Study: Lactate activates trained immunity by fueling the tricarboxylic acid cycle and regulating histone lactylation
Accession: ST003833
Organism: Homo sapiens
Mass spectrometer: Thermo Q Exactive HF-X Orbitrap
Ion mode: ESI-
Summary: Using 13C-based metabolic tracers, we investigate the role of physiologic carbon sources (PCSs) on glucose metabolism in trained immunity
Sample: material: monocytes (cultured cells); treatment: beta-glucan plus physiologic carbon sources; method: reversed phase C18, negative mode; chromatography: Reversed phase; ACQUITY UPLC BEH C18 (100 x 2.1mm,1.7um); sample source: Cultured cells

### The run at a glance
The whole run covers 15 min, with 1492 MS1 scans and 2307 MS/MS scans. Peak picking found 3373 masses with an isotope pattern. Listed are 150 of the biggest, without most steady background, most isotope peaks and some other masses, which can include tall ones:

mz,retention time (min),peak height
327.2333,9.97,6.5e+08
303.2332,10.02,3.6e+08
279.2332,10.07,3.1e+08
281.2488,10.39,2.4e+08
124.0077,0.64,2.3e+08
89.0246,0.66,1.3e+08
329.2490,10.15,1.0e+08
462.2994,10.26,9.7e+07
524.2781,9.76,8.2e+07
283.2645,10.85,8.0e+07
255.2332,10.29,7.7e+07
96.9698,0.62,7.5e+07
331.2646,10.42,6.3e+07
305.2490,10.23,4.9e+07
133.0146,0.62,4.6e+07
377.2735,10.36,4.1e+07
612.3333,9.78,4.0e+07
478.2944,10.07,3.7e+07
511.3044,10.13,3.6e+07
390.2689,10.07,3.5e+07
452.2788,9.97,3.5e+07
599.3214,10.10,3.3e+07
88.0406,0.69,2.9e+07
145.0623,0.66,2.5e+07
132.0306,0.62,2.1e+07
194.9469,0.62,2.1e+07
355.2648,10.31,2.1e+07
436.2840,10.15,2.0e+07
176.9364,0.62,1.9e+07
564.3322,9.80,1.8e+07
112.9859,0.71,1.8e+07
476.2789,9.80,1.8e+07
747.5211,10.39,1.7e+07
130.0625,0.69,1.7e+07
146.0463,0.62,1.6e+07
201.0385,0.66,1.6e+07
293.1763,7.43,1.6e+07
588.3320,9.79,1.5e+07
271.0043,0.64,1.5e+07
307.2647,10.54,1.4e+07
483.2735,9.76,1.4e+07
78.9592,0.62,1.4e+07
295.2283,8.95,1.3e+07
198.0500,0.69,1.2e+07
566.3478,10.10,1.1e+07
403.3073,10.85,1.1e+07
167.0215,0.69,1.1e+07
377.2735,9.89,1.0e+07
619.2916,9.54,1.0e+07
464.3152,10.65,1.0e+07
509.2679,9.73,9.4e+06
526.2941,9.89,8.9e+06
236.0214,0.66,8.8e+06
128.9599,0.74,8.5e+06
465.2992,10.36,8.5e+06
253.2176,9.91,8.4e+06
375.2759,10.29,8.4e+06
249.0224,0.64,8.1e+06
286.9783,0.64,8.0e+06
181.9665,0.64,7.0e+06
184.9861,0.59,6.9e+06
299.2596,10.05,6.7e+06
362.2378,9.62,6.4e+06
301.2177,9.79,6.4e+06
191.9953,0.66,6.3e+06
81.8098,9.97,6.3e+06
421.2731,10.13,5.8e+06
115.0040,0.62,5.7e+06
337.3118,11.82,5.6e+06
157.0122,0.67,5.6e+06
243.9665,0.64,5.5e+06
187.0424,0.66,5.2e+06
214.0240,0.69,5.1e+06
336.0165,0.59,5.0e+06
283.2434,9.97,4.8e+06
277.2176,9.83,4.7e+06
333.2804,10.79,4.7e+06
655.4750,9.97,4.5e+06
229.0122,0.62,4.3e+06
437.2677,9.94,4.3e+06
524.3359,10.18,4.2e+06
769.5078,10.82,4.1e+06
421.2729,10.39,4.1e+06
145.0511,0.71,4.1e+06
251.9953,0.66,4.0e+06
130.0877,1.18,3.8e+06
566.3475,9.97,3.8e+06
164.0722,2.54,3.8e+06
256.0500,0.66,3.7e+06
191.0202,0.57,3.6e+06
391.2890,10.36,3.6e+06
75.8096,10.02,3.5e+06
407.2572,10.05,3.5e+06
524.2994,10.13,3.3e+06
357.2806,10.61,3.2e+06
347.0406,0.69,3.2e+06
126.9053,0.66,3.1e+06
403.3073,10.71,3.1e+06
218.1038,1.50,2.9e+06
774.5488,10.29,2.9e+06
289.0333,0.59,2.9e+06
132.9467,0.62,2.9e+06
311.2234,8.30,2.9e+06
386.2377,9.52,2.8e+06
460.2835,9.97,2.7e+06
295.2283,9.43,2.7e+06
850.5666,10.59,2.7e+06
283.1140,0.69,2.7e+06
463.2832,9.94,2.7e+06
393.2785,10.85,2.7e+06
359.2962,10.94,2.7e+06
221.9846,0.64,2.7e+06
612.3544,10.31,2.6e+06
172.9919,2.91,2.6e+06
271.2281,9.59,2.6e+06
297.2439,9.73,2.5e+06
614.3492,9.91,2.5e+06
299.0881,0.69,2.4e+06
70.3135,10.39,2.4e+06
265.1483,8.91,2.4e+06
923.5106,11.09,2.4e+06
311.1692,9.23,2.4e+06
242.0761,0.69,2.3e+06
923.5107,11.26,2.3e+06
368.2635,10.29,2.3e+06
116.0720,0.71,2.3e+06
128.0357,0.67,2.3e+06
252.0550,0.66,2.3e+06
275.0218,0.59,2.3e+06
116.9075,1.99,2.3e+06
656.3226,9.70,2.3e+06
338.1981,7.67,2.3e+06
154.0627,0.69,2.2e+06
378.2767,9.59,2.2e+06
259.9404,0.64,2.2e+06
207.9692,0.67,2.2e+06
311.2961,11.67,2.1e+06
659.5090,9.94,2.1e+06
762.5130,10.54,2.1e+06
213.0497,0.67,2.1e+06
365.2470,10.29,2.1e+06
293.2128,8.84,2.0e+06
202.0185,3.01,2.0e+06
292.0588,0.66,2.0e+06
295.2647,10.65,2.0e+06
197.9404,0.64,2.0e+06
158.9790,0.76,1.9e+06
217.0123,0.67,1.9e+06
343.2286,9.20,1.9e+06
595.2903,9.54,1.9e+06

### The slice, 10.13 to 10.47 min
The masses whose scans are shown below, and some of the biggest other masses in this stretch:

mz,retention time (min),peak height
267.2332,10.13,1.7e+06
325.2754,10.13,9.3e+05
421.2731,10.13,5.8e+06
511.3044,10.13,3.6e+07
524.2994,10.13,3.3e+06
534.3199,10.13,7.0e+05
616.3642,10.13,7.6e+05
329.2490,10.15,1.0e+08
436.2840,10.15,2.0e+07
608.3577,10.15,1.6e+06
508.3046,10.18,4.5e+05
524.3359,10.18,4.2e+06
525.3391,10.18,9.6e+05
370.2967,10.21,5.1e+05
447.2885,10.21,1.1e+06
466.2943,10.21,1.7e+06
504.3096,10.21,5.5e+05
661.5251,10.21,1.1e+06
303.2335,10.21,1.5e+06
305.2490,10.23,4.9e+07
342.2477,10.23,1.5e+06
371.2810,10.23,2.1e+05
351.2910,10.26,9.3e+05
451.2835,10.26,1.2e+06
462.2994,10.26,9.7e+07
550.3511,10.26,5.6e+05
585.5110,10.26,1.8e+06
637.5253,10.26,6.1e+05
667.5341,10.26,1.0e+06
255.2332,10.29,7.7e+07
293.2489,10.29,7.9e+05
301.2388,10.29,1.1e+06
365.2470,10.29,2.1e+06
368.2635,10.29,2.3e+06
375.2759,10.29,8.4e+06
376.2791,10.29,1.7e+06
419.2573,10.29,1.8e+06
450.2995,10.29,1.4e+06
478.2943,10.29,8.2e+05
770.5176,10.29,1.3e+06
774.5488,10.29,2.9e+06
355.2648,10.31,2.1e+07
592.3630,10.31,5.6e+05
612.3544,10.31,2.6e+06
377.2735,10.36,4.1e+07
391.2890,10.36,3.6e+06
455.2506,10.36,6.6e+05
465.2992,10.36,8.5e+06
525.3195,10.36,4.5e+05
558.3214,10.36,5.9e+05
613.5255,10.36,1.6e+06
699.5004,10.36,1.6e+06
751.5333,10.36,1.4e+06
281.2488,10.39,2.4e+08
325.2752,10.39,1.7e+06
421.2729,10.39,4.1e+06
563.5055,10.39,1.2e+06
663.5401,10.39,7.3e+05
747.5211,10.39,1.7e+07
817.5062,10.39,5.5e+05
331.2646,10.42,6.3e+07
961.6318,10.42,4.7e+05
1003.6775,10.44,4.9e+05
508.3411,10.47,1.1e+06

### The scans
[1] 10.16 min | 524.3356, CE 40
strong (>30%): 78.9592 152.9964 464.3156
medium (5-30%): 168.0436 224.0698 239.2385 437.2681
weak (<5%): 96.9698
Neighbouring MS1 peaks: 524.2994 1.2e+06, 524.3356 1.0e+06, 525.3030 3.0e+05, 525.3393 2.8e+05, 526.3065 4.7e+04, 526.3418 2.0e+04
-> Likely formula C24H50NO6P ([M+HCOO]-, ion C25H51NO8P-). (p = 0.96) Likely class: Glycerophospholipids. The spectrum may be mixed.
Peak formulas, by exact mass: 464.3156 C23H47NO6P- (C2H4O2 lost) | 437.2681 C21H42O7P- (C4H9NO lost) | 239.2385 C16H31O- | 224.0698 C7H15NO5P- | 168.0436 C4H11NO4P- | 152.9964 C3H6O5P- | 78.9592 O3P-

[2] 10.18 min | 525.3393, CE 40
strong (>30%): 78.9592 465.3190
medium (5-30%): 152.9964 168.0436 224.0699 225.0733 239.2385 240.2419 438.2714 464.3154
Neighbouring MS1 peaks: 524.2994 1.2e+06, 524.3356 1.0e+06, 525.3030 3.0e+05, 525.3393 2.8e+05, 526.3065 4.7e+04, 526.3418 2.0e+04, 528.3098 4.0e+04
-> A weak lead: LPC O-16:1, C24H50NO6P, [M+HCOO]-. What was isolated is the M+1 isotope of that ion. (p = 0.59) The spectrum may be mixed.

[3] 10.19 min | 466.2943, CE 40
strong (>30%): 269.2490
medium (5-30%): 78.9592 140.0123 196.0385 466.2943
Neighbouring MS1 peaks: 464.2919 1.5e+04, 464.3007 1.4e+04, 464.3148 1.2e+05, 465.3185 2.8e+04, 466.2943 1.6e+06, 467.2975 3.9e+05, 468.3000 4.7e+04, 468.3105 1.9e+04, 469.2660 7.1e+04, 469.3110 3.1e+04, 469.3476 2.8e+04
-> lysophosphatidylethanolamine; LPE 17:0; C22H46NO7P; [M-H]-. Branching and the place of the chain on the backbone are not determined.
Peak formulas, by exact mass: 466.2943 C22H45NO7P- (precursor) | 269.2490 C17H33O2- | 196.0385 C5H11NO5P- | 140.0123 C2H7NO4P- | 78.9592 O3P-

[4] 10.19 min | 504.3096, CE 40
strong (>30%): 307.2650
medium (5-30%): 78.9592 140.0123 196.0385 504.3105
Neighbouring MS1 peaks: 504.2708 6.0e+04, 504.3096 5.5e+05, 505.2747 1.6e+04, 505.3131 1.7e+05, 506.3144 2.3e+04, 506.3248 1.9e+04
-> lysophosphatidylethanolamine; LPE 20:2; C25H48NO7P; [M-H]-. Double-bond position and branching are not determined.
Peak formulas, by exact mass: 504.3105 C25H47NO7P- (precursor) | 307.2650 C20H35O2- | 196.0385 C5H11NO5P- | 140.0123 C2H7NO4P- | 78.9592 O3P-

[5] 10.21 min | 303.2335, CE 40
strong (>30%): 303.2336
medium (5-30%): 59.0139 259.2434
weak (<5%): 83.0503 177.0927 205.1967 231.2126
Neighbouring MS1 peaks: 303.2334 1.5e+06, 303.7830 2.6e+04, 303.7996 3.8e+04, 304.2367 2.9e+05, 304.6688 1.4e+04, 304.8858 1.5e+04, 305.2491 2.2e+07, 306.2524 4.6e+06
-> FA 20:4, C20H32O2, [M-H]- (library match).
Peak formulas, by exact mass: 303.2336 C20H31O2- (precursor) | 259.2434 C19H31- (CO2 lost) | 231.2126 C17H27- (C3H4O2 lost) | 205.1967 C15H25- (C5H6O2 lost) | 177.0927 C11H13O2- | 83.0503 C5H7O- | 59.0139 C2H3O2-

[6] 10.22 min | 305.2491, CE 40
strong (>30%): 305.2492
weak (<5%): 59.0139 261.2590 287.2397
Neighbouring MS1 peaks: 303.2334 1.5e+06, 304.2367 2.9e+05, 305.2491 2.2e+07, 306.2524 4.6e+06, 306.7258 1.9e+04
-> Likely formula C20H34O2 ([M-H]-, ion C20H33O2-). (p = 0.99). Likely class: Fatty Acyls.
Peak formulas, by exact mass: 305.2492 C20H33O2- (precursor) | 287.2397 C20H31O- (H2O lost) | 261.2590 C19H33- (CO2 lost) | 59.0139 C2H3O2-

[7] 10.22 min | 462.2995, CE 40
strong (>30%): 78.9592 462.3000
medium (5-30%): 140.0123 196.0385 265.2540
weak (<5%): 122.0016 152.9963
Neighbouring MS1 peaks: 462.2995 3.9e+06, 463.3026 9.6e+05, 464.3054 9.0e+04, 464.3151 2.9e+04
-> Likely formula C23H46NO6P ([M-H]-, ion C23H45NO6P-). (p = 1.00).
Peak formulas, by exact mass: 462.3000 C23H45NO6P- (precursor) | 265.2540 C18H33O- | 196.0385 C5H11NO5P- | 140.0123 C2H7NO4P- | 78.9592 O3P-

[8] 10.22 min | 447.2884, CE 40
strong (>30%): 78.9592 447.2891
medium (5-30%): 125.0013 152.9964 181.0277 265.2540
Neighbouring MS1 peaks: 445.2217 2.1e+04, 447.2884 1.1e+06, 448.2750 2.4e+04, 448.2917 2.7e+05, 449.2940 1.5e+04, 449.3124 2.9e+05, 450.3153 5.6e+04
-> Likely formula C23H45O6P ([M-H]-, ion C23H44O6P-). (p = 0.98).
Peak formulas, by exact mass: 447.2891 C23H44O6P- (precursor) | 265.2540 C18H33O- | 181.0277 C5H10O5P- | 152.9964 C3H6O5P- | 125.0013 C2H6O4P- | 78.9592 O3P-
Candidates for C23H45O6P [M-H]-, with the chance of each: CCCCCCCCC=CCCCCCCC=COCC(O)COP(=O)(O)OCC (in silico) 0.18 | something else 0.82

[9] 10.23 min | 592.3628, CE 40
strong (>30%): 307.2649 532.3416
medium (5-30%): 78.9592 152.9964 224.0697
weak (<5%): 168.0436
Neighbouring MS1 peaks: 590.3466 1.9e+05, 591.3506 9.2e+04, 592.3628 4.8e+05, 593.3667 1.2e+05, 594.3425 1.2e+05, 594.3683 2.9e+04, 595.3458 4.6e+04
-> Lipid: LPC 20:2 (C28H54NO7P, [M+HCOO]-).
Peak formulas, by exact mass: 532.3416 C27H51NO7P- (C2H4O2 lost) | 307.2649 C20H35O2- | 224.0697 C7H15NO5P- | 152.9964 C3H6O5P- | 78.9592 O3P-

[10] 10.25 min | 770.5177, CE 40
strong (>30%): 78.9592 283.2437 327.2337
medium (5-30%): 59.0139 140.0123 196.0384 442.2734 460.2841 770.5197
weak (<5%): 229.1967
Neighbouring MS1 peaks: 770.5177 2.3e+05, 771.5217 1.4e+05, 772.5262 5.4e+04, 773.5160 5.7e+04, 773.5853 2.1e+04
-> Likely formula C45H74NO7P ([M-H]-, ion C45H73NO7P-). (p = 1.00).
Peak formulas, by exact mass: 770.5197 C45H73NO7P- (precursor) | 442.2734 C23H41NO5P- | 283.2437 C21H31- | 196.0384 C5H11NO5P- | 140.0123 C2H7NO4P- | 78.9592 O3P- | 59.0139 C2H3O2-

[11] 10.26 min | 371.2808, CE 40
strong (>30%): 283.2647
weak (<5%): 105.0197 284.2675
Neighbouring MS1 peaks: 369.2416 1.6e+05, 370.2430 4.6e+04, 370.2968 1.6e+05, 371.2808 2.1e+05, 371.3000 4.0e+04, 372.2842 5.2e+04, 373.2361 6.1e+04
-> The ion is C21H39O5-. (p = 0.95).
Peak formulas, by exact mass: 283.2647 C18H35O2- (C3H4O3 lost)

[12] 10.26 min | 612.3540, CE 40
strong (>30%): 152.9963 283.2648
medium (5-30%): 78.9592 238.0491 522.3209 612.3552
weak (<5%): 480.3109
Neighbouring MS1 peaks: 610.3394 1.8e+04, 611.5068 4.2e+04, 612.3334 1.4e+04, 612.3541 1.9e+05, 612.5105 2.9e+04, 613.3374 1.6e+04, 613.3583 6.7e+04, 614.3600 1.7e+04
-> Tentative formulas, best first: C28H55NO11P- 0.82. If C28H55NO11P-: peaks explained: 522.3209 C25H49NO8P-, 283.2648 C18H35O2-, 238.0491 C7H13NO6P-, 152.9963 C3H6O5P-, 78.9592 O3P-.

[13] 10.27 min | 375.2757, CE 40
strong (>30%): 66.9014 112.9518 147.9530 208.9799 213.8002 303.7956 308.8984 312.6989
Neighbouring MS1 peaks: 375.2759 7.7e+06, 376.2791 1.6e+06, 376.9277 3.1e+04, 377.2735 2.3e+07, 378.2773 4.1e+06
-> Tentative composition C20H39O6-. This scan alone may not settle the call. Much of the strong signal is not assigned to this ion.

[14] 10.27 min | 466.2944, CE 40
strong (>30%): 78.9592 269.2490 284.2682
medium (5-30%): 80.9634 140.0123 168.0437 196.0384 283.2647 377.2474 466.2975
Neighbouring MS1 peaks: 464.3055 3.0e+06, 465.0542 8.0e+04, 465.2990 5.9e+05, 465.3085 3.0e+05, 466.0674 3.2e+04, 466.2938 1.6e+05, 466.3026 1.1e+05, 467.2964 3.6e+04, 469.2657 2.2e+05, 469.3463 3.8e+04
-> lysophosphatidylethanolamine; LPE 17:0; C22H46NO7P; [M-H]-. Branching and the place of the chain on the backbone are not determined.
Peak formulas, by exact mass: 466.2975 C22H45NO7P- (precursor) | 377.2474 C19H38O5P- (C3H7NO2 lost) | 269.2490 C17H33O2- | 196.0384 C5H11NO5P- | 168.0437 C4H11NO4P- | 140.0123 C2H7NO4P- | 78.9592 O3P-

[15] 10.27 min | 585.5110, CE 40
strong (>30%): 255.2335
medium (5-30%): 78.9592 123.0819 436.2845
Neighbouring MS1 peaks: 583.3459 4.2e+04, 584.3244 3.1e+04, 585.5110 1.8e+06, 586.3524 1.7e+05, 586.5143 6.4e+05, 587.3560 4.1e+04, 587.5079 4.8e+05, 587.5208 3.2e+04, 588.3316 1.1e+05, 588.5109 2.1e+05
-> Tentative composition C35H69O6-.
Peak formulas, by exact mass: 255.2335 C16H31O2- | 123.0819 C8H11O-

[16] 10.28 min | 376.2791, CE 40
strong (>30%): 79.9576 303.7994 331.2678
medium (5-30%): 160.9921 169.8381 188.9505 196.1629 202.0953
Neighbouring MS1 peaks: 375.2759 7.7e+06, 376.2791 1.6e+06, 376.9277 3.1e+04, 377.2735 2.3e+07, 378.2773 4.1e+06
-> Tentative composition C20H39O6-. What was isolated is the M+1 isotope of that ion.

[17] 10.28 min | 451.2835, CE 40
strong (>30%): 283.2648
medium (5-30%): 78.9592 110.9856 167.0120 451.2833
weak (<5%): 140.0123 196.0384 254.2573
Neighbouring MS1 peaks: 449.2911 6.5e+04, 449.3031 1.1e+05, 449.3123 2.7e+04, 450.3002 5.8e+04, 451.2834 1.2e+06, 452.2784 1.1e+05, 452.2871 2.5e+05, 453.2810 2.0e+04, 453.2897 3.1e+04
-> Likely CCCCCCCCCCCCCCCCCC(=O)OCC(O)COP(=O)(O)OC or a close isomer (C22H45O7P, [M-H]-). (p = 0.71).
Peak formulas, by exact mass: 451.2833 C22H44O7P- (precursor) | 283.2648 C18H35O2- | 167.0120 C4H8O5P- | 110.9856 CH4O4P- | 78.9592 O3P-

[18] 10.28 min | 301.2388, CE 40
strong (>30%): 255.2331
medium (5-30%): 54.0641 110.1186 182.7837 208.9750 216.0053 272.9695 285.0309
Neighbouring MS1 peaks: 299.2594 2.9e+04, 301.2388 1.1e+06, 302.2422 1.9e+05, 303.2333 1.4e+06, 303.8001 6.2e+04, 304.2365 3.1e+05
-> The ion is C17H33O4-. (p = 1.00). Likely class: Fatty Acyls.
Peak formulas, by exact mass: 255.2331 C16H31O2- (CH2O2 lost)

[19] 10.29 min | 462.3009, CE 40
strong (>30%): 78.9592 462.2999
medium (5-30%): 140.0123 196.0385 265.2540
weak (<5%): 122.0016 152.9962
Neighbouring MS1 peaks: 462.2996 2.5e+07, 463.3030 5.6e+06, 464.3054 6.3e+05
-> Likely formula C23H46NO6P ([M-H]-, ion C23H45NO6P-). (p = 1.00). Likely class: Glycerophospholipids.
Peak formulas, by exact mass: 462.2999 C23H45NO6P- (precursor) | 265.2540 C18H33O- | 196.0385 C5H11NO5P- | 140.0123 C2H7NO4P- | 78.9592 O3P-

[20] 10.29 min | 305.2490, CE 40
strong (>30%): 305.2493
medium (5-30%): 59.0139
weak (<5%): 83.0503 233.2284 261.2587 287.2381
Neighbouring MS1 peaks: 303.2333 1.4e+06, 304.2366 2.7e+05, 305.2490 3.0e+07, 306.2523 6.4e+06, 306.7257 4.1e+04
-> The ion is C20H33O2-. (p = 1.00). Likely class: Fatty Acyls.
Peak formulas, by exact mass: 305.2493 C20H33O2- (precursor) | 287.2381 C20H31O- (H2O lost) | 261.2587 C19H33- (CO2 lost) | 233.2284 C17H29- (C3H4O2 lost) | 83.0503 C5H7O- | 59.0139 C2H3O2-

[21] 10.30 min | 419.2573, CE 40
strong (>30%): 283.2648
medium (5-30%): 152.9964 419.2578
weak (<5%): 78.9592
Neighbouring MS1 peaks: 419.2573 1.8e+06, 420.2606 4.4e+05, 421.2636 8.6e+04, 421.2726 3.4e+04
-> [M-H]- of C21H41O6P; a weak lead is CPA(18:0/0:0), CCCCCCCCCCCCCCCCCC(=O)OCC1COP(=O)(O)O1 or something close to it. (p = 0.59).
Peak formulas, by exact mass: 419.2578 C21H40O6P- (precursor) | 283.2648 C18H35O2- | 152.9964 C3H6O5P- | 78.9592 O3P-

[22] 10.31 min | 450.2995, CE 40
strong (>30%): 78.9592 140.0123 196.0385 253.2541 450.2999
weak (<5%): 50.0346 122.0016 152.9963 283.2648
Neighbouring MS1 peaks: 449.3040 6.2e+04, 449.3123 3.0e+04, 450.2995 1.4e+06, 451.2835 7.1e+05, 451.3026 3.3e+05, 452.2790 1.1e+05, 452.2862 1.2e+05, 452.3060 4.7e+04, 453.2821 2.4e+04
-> The ion is C22H45NO6P-. (p = 1.00). Likely class: Glycerophospholipids.
Peak formulas, by exact mass: 450.2999 C22H45NO6P- (precursor) | 253.2541 C17H33O- | 196.0385 C5H11NO5P- | 152.9963 C3H6O5P- | 140.0123 C2H7NO4P- | 78.9592 O3P-

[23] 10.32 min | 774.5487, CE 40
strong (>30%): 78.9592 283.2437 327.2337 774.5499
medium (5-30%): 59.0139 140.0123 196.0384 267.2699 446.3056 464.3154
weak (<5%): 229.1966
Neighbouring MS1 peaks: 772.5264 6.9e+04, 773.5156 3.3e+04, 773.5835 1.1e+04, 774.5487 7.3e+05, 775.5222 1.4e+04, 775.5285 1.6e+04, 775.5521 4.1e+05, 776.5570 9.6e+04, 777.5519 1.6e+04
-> A weak lead: PE O-40:7, C45H78NO7P, [M-H]-. (p = 0.58).
Peak formulas, by exact mass: 774.5499 C45H77NO7P- (precursor) | 446.3056 C23H45NO5P- | 283.2437 C21H31- | 267.2699 C18H35O- | 229.1966 C17H25- | 196.0384 C5H11NO5P- | 140.0123 C2H7NO4P- | 78.9592 O3P- | 59.0139 C2H3O2-

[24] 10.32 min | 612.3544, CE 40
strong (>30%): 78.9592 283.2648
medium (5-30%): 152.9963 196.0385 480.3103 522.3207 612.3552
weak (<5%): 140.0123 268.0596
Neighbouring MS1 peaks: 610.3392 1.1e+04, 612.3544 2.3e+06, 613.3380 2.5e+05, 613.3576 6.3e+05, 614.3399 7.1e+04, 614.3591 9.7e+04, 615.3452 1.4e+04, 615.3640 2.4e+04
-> Precursor loses C5H8O4 to 480.3103. Tentative formulas, best first: C28H55NO11P- 0.80. If C28H55NO11P-: fragment formulas: 522.3207 C25H49NO8P-, 480.3103 C23H47NO7P-, 283.2648 C18H35O2-, 268.0596 C8H15NO7P-, 196.0385 C5H11NO5P-, 152.9963 C3H6O5P-, 140.0123 C2H7NO4P-, 78.9592 O3P-.

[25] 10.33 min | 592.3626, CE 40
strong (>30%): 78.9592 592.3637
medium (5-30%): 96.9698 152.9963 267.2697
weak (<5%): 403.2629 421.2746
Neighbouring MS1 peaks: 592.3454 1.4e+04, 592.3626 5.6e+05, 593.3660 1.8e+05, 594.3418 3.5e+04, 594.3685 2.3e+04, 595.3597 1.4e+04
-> Likely formula C29H56NO9P ([M-H]-, ion C29H55NO9P-). (p = 0.73).
Peak formulas, by exact mass: 592.3637 C29H55NO9P- (precursor) | 267.2697 C18H35O- | 152.9963 C3H6O5P- | 96.9698 H2O4P- | 78.9592 O3P-
Candidates for C29H56NO9P [M-H]-, with the chance of each: CCCCCCCCCCCCCC(=O)OC(COC(=O)CCCCCCCCCNC(C)=O)COP(=O)(O)O 0.08 | CCCCCCCC(=O)OC(COC(=O)CCCCCCCCCCCCCCCNC(C)=O)COP(=O)(O)O 0.08 | CCCCCCCCC(=O)OC(COC(=O)CCCCCCCCCCCCCCNC(C)=O)COP(=O)(O)O 0.07 | CCCCCCCCCCCCCCCC(=O)OC(COC(=O)CCCCCCCNC(C)=O)COP(=O)(O)O 0.06 | CCCCCCCCCCCC(=O)OC(COC(=O)CCCCCCCCCCCNC(C)=O)COP(=O)(O)O 0.06 | something else 0.65

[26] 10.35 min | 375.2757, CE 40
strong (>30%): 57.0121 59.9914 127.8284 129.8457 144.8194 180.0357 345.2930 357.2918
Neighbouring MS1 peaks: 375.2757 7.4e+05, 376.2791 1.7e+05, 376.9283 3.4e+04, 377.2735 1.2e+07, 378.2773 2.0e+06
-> Tentative composition C20H39O6-. This scan alone may not settle the call. Much of the strong signal is not assigned to this ion.

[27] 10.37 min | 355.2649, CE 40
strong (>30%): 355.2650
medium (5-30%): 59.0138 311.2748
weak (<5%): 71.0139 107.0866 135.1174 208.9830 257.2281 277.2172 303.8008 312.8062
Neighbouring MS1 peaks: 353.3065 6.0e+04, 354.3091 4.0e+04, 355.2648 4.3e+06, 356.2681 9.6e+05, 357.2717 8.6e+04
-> A weak lead: FA 24:6, C24H36O2, [M-H]-. (p = 0.61).
Peak formulas, by exact mass: 355.2650 C24H35O2- (precursor) | 311.2748 C23H35- (CO2 lost) | 277.2172 C18H29O2- (C6H6 lost) | 257.2281 C19H29- (C5H6O2 lost) | 135.1174 C10H15- | 107.0866 C8H11- | 59.0138 C2H3O2-

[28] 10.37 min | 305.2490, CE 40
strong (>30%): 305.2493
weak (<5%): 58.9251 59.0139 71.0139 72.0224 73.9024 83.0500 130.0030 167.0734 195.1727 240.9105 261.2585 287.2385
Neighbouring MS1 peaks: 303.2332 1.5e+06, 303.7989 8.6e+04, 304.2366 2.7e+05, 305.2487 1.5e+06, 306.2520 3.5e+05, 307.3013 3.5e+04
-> A weak lead: FA 20:3, C20H34O2, [M-H]-. (p = 0.58).
Peak formulas, by exact mass: 305.2493 C20H33O2- (precursor) | 287.2385 C20H31O- (H2O lost) | 261.2585 C19H33- (CO2 lost) | 83.0500 C5H7O- | 71.0139 C3H3O2- | 59.0139 C2H3O2-

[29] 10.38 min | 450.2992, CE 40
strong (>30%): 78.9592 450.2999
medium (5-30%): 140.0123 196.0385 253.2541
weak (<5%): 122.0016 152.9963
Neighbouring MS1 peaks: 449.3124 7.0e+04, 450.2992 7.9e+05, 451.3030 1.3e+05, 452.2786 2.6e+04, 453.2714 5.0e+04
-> The ion is C22H45NO6P-. (p = 1.00).
Peak formulas, by exact mass: 450.2999 C22H45NO6P- (precursor) | 253.2541 C17H33O- | 196.0385 C5H11NO5P- | 140.0123 C2H7NO4P- | 78.9592 O3P-

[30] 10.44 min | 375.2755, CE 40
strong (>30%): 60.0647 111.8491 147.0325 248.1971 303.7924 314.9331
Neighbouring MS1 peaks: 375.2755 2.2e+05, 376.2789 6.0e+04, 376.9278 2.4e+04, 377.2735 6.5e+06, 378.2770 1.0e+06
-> Tentative composition C20H39O6-. This scan alone may not settle the call. Much of the strong signal is not assigned to this ion.

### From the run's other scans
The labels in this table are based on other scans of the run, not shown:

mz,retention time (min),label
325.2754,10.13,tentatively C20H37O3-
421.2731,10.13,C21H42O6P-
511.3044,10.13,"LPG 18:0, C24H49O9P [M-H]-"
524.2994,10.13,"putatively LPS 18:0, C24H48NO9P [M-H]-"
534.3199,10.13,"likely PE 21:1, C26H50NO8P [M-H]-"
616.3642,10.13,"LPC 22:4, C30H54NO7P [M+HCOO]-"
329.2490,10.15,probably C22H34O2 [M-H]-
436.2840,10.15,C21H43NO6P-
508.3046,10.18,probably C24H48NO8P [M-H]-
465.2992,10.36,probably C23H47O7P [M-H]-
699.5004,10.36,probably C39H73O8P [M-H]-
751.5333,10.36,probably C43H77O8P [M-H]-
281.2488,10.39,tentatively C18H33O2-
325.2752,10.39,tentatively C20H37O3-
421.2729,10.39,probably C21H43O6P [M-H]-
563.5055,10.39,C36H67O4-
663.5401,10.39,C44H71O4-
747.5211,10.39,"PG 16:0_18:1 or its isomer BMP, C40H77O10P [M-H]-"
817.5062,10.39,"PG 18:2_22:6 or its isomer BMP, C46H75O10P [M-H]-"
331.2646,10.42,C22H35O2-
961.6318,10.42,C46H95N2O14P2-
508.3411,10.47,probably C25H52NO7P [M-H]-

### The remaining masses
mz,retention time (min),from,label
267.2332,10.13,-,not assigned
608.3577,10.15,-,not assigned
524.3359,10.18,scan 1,probably C24H50NO6P [M+HCOO]- (the spectrum may be mixed)
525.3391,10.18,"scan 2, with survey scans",probably an isotope peak of 524.3359
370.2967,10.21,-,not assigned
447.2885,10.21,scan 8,probably C23H45O6P [M-H]-
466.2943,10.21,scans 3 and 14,"LPE 17:0, C22H46NO7P [M-H]-"
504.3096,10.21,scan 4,"LPE 20:2, C25H48NO7P [M-H]-"
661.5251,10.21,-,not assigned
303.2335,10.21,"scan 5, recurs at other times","putatively FA 20:4, C20H32O2 [M-H]- (perhaps background, or a peak's tail)"
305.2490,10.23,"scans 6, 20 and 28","tentatively FA 20:3, C20H34O2 [M-H]-"
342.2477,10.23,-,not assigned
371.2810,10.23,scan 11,C21H39O5-
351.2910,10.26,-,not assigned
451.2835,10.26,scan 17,"likely CCCCCCCCCCCCCCCCCC(=O)OCC(O)COP(=O)(O)OC or an isomer, C22H45O7P [M-H]-"
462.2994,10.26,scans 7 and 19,probably C23H46NO6P [M-H]-
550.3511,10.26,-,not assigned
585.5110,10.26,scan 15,tentatively C35H69O6-
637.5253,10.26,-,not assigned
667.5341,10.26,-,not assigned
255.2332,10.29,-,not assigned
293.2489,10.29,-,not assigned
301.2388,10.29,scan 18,C17H33O4-
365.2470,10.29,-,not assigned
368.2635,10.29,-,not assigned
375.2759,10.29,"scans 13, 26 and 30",tentatively C20H39O6- (the spectrum may be mixed)
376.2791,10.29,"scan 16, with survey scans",probably an isotope peak of 375.2759
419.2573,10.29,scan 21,"tentatively CPA(18:0/0:0) or an isomer, C21H41O6P [M-H]-"
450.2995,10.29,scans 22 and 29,C22H45NO6P-
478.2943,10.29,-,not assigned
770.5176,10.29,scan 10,probably C45H74NO7P [M-H]-
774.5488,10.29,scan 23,"tentatively PE O-40:7, C45H78NO7P [M-H]-"
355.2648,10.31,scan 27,"tentatively FA 24:6, C24H36O2 [M-H]-"
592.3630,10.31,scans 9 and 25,"LPC 20:2, C28H54NO7P [M+HCOO]-"
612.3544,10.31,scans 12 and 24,not assigned
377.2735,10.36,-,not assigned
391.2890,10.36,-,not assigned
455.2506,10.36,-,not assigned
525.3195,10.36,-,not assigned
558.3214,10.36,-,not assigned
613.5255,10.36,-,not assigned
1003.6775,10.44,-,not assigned